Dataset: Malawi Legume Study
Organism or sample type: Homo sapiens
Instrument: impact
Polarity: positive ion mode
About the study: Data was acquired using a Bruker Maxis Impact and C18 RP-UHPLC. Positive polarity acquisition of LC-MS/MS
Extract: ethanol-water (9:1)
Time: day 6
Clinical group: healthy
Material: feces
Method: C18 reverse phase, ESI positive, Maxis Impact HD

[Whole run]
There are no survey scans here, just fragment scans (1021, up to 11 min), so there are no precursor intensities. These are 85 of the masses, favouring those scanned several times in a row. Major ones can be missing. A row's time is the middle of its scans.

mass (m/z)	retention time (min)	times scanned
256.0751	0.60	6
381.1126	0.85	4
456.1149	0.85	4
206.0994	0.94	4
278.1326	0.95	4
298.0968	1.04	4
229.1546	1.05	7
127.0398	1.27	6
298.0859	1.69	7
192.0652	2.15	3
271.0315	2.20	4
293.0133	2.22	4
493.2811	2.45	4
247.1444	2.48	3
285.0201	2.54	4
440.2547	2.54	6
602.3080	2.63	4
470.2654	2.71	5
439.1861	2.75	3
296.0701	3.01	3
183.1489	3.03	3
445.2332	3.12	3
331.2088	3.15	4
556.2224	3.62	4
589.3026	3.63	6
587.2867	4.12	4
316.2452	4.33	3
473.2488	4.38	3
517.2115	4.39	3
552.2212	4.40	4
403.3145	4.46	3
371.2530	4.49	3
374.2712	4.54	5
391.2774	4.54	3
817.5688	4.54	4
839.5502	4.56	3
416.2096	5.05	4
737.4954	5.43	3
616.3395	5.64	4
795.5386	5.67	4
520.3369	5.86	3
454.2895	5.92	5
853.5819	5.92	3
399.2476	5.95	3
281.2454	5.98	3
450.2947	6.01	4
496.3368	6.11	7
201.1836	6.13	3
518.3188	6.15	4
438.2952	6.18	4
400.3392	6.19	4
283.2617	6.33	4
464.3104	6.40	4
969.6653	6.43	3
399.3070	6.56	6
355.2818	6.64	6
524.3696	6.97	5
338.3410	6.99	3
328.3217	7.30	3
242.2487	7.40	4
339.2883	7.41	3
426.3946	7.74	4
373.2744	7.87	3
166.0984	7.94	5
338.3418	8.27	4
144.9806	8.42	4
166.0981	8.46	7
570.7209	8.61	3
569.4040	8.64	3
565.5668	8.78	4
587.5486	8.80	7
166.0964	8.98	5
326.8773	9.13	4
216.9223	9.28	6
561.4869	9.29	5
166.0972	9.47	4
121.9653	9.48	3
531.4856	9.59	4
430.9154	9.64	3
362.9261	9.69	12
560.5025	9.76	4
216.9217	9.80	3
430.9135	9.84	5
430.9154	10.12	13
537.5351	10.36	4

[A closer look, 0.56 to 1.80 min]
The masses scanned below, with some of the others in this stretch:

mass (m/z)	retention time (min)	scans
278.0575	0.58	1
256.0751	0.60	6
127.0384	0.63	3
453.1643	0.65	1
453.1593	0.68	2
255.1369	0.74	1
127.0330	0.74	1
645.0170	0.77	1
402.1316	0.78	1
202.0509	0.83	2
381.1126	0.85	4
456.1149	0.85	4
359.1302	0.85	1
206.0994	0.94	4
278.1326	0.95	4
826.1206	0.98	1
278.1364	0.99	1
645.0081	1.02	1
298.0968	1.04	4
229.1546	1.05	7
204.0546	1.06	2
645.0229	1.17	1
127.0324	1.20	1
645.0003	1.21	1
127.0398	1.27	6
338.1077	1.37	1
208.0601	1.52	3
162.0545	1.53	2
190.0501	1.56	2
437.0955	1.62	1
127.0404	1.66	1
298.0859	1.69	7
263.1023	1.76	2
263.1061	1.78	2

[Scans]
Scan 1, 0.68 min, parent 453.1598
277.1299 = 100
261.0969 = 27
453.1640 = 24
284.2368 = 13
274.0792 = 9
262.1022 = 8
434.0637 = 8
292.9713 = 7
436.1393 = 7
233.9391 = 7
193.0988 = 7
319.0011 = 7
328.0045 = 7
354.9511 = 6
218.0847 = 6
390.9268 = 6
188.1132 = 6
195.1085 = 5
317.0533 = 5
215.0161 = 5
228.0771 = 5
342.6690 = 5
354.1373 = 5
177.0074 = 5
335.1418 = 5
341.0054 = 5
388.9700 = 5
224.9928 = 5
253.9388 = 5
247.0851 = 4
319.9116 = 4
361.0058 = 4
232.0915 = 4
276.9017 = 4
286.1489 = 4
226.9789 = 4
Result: Best ion formula, uncertain: C19H25N4O9+. A better scan would help confirm this.

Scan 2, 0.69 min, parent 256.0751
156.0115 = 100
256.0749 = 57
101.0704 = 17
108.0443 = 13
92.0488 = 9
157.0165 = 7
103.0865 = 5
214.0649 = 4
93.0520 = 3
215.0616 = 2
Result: Peaks explained: 156.0115 C6H6NO2S+, 108.0443 C6H6NO+, 101.0704 C4H9N2O+. C10H14N3O3S+; most likely C10H13N3O3S as [M+H]+. No structure assigned.
Structure candidates for C10H13N3O3S [M+H]+, most likely first: 4-amino-N-(5-oxopyrrolidin-3-yl)benzenesulfonamide, Nc1ccc(S(=O)(=O)NC2CNC(=O)C2)cc1: 0.10; N'-(4-aminophenyl)sulfonyl-3-oxobutanimidamide, CC(=O)CC(N)=NS(=O)(=O)c1ccc(N)cc1: 0.08; 4-amino-N-(5-methyl-2H-1,3-oxazol-3-yl)benzenesulfonamide, CC1=CN(NS(=O)(=O)c2ccc(N)cc2)CO1: 0.04; other: 0.78

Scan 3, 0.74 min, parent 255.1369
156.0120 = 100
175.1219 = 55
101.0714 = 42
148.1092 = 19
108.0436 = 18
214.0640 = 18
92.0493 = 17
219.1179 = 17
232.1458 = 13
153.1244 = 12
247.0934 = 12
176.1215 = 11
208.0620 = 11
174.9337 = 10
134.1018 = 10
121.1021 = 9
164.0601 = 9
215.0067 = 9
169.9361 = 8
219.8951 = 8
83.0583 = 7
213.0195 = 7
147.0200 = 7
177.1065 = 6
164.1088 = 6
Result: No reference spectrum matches. Formula: undetermined. Small ions: 121.1021 C9H13+, 92.0493 C6H6N+.

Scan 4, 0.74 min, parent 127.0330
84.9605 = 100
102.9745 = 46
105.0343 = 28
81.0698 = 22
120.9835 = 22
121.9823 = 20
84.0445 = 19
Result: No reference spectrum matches. Formula: undetermined.

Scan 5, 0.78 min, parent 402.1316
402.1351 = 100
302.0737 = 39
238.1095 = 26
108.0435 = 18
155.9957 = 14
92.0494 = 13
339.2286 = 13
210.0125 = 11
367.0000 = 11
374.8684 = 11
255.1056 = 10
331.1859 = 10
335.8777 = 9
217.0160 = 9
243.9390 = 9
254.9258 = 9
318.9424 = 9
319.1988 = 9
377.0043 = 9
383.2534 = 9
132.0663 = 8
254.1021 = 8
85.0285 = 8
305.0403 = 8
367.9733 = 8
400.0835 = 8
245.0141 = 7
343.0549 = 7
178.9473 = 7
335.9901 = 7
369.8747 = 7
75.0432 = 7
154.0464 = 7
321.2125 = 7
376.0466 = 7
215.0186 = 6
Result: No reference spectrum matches. Formula: undetermined. Small ions: 132.0663 C5H10NO3+, 92.0494 C6H6N+, 85.0285 C4H5O2+, 75.0432 C3H7O2+.

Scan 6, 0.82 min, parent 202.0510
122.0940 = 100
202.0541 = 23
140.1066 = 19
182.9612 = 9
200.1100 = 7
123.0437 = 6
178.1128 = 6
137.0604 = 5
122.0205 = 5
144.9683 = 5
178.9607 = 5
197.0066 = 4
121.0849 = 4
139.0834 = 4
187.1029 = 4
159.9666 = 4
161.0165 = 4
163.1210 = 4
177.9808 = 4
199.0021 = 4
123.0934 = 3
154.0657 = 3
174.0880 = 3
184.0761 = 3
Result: Peaks explained: 122.0940 C6H13NNa+, 121.0849 C5H13O3+. [M+Na]+ of C6H13NO3S; best candidate, uncertain: Cyclamate, O=S(=O)(O)NC1CCCCC1.
Structure candidates for C6H13NO3S [M+Na]+, most likely first: Cyclamate, O=S(=O)(O)NC1CCCCC1: 0.67; other: 0.33

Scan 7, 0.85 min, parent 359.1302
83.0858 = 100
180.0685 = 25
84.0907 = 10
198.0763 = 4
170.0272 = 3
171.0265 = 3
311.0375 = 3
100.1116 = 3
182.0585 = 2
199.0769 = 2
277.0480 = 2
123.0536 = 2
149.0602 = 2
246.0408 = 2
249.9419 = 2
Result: Comes out with scan 6, and together they fit one molecule, C6H13NO3S, as [M+Na]+ there and [2M+H]+ here. [2M+H]+ of C6H13NO3S; best candidate, uncertain: Cyclamate, O=S(=O)(O)NC1CCCCC1. Another ion of the same compound would help confirm this.

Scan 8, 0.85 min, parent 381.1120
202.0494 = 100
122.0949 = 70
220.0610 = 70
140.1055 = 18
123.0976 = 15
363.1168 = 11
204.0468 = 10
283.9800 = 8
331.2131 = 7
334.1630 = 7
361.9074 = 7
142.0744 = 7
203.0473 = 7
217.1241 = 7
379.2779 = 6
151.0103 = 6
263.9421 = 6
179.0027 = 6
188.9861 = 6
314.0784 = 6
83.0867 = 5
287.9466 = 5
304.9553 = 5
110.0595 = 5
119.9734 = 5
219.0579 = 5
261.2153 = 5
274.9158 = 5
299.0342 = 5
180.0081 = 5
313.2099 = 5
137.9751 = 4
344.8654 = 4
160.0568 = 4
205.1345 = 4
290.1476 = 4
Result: Elutes with scan 6, and the two masses fit one molecule, C6H13NO3S, as [M+Na]+ there and [2M+Na]+ here. That would make the ion C12H26N2NaO6S2+.

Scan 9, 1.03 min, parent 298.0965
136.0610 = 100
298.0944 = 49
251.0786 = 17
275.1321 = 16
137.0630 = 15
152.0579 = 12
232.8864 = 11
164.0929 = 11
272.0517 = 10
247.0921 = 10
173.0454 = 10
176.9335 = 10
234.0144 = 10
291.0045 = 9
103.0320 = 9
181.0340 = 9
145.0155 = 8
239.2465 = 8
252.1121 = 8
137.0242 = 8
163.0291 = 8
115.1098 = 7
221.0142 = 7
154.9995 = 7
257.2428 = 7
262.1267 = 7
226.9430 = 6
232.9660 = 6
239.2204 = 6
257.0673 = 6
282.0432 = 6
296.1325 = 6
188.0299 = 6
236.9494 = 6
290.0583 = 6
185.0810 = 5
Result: Tentatively 5'-methylthioadenosine, CSCC1OC(n2cnc3c(N)ncnc32)C(O)C1O or a related isomer (C11H15N5O3S, [M+H]+). A better scan would help confirm this.
Structure candidates for C11H15N5O3S [M+H]+, most likely first: 5'-methylthioadenosine, CSCC1OC(n2cnc3c(N)ncnc32)C(O)C1O: 0.17; CSC1C(O)C(CO)OC1n1cnc2c(N)ncnc21: 0.08; CSC1C(CO)OC(n2cnc3c(N)ncnc32)C1O: 0.04; 2-(6-aminopurin-9-yl)-5-(1-sulfanylethyl)oxolane-3,4-diol, CC(S)C1OC(n2cnc3c(N)ncnc32)C(O)C1O: 0.03; other: 0.68

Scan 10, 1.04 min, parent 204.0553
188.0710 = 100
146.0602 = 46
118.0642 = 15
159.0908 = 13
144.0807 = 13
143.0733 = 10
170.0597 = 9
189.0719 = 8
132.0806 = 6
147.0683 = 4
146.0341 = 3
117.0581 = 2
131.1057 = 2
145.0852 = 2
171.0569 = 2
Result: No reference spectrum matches. Formula: undetermined.

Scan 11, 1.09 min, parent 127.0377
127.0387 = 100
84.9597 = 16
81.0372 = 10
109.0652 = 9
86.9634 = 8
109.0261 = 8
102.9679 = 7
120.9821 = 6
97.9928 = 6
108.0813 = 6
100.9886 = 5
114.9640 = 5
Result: Reads as inorganic or metal-containing ion. A better scan would help confirm this.

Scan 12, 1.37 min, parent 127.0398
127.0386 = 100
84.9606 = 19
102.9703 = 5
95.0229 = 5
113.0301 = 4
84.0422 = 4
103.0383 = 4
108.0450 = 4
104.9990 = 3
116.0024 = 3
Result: Best ion formula, uncertain: C6H7O3+. A better scan would help confirm this.

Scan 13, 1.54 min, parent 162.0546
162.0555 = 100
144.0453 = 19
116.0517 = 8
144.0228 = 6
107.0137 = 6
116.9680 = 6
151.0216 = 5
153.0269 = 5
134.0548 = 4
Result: Ion formula C9H8NO2+; adduct and structure open. May be an in-source fragment.

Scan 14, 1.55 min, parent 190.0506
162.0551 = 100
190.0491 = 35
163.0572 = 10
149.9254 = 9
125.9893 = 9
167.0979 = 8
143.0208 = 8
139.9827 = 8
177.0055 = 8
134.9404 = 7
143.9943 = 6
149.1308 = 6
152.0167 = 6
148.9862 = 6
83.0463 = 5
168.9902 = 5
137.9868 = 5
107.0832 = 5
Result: C10H8NO3+; most likely C10H7NO3 as [M+H]+. No structure assigned.
Structure candidates for C10H7NO3 [M+H]+, most likely first: Kynurenic acid, O=C(O)c1cc(=O)c2ccccc2[nH]1: 0.33; (8-hydroxyquinolin-2-yl) formate, O=COc1ccc2cccc(O)c2n1: 0.05; other: 0.62

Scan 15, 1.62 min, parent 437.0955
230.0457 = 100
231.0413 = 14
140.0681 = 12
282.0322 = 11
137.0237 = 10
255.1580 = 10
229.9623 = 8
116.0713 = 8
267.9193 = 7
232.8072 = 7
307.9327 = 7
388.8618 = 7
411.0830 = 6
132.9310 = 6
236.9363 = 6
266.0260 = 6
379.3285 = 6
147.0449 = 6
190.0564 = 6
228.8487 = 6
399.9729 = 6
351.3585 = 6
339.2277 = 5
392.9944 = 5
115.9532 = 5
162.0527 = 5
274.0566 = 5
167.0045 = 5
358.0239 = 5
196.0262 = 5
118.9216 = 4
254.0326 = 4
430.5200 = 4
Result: Best ion formula, uncertain: C20H18N2NaO8+. A better scan would help confirm this.

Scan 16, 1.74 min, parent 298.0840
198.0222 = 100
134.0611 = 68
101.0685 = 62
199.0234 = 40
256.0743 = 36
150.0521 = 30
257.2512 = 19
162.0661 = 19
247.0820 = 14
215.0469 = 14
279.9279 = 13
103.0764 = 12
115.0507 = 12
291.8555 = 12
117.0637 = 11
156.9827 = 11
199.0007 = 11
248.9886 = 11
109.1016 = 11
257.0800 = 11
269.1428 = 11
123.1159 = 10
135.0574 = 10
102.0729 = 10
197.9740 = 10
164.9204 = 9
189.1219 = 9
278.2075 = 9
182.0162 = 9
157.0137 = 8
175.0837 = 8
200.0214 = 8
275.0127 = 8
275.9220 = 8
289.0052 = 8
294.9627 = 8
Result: C12H16N3O4S+; most likely C12H15N3O4S as [M+H]+. No structure assigned. A better scan would help confirm this.

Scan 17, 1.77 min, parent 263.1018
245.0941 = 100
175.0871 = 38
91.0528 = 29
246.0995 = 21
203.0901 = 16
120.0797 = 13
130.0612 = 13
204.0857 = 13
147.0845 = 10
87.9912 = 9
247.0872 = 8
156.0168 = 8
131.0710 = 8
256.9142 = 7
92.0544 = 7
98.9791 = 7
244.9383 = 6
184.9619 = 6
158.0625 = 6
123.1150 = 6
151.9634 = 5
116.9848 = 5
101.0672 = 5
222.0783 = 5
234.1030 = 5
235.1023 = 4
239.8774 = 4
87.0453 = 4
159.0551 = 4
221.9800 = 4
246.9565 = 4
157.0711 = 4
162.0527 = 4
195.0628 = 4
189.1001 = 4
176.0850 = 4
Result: C13H15N2O4+; most likely C13H14N2O4 as [M+H]+. No structure assigned. A better scan would help confirm this.

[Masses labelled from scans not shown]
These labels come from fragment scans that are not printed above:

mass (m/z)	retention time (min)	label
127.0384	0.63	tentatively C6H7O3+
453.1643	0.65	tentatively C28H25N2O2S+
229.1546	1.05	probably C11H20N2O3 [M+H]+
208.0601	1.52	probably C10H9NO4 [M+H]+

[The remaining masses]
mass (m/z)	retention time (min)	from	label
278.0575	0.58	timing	probably [M+Na]+ of the molecule that gives 256.0751 (C10H13N3O3S)
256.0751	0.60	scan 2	probably C10H13N3O3S [M+H]+
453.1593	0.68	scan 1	tentatively C19H25N4O9+
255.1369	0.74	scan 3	no label
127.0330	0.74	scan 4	no label
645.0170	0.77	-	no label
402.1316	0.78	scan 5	no label
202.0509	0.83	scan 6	tentatively Cyclamate, C6H13NO3S [M+Na]+
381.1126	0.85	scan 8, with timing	probably [2M+Na]+ of the molecule that gives 202.0509 (tentatively Cyclamate)
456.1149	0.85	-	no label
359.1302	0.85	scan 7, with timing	probably [2M+H]+ of the molecule that gives 202.0509 (tentatively Cyclamate)
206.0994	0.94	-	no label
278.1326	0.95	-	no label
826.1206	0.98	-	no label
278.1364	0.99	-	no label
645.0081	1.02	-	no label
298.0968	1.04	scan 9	tentatively 5'-methylthioadenosine or an isomer, C11H15N5O3S [M+H]+
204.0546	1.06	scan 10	no label
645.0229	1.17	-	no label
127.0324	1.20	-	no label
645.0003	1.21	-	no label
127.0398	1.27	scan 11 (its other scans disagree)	probably an inorganic or metal-containing ion
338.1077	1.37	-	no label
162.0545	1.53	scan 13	probably C9H8NO2+
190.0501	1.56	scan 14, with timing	probably [M+H-H2O]+ of the molecule that gives 208.0601 (C10H9NO4)
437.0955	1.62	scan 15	tentatively C20H18N2NaO8+
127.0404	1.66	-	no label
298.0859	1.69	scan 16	probably C12H15N3O4S [M+H]+
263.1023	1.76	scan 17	probably C13H14N2O4 [M+H]+
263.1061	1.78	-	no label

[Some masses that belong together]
- At 0.60 min, 2 masses probably come from one molecule, C10H13N3O3S: 256.0751 [M+H]+ and 278.0575 [M+Na]+.
- At 0.83 min, 3 masses probably come from one molecule, tentatively Cyclamate (C6H13NO3S): 202.0509 [M+Na]+, 359.1302 [2M+H]+ and 381.1126 [2M+Na]+.
- At 1.52 min, 2 masses probably come from one molecule, C10H9NO4: 208.0601 [M+H]+ and 190.0501 [M+H-H2O]+.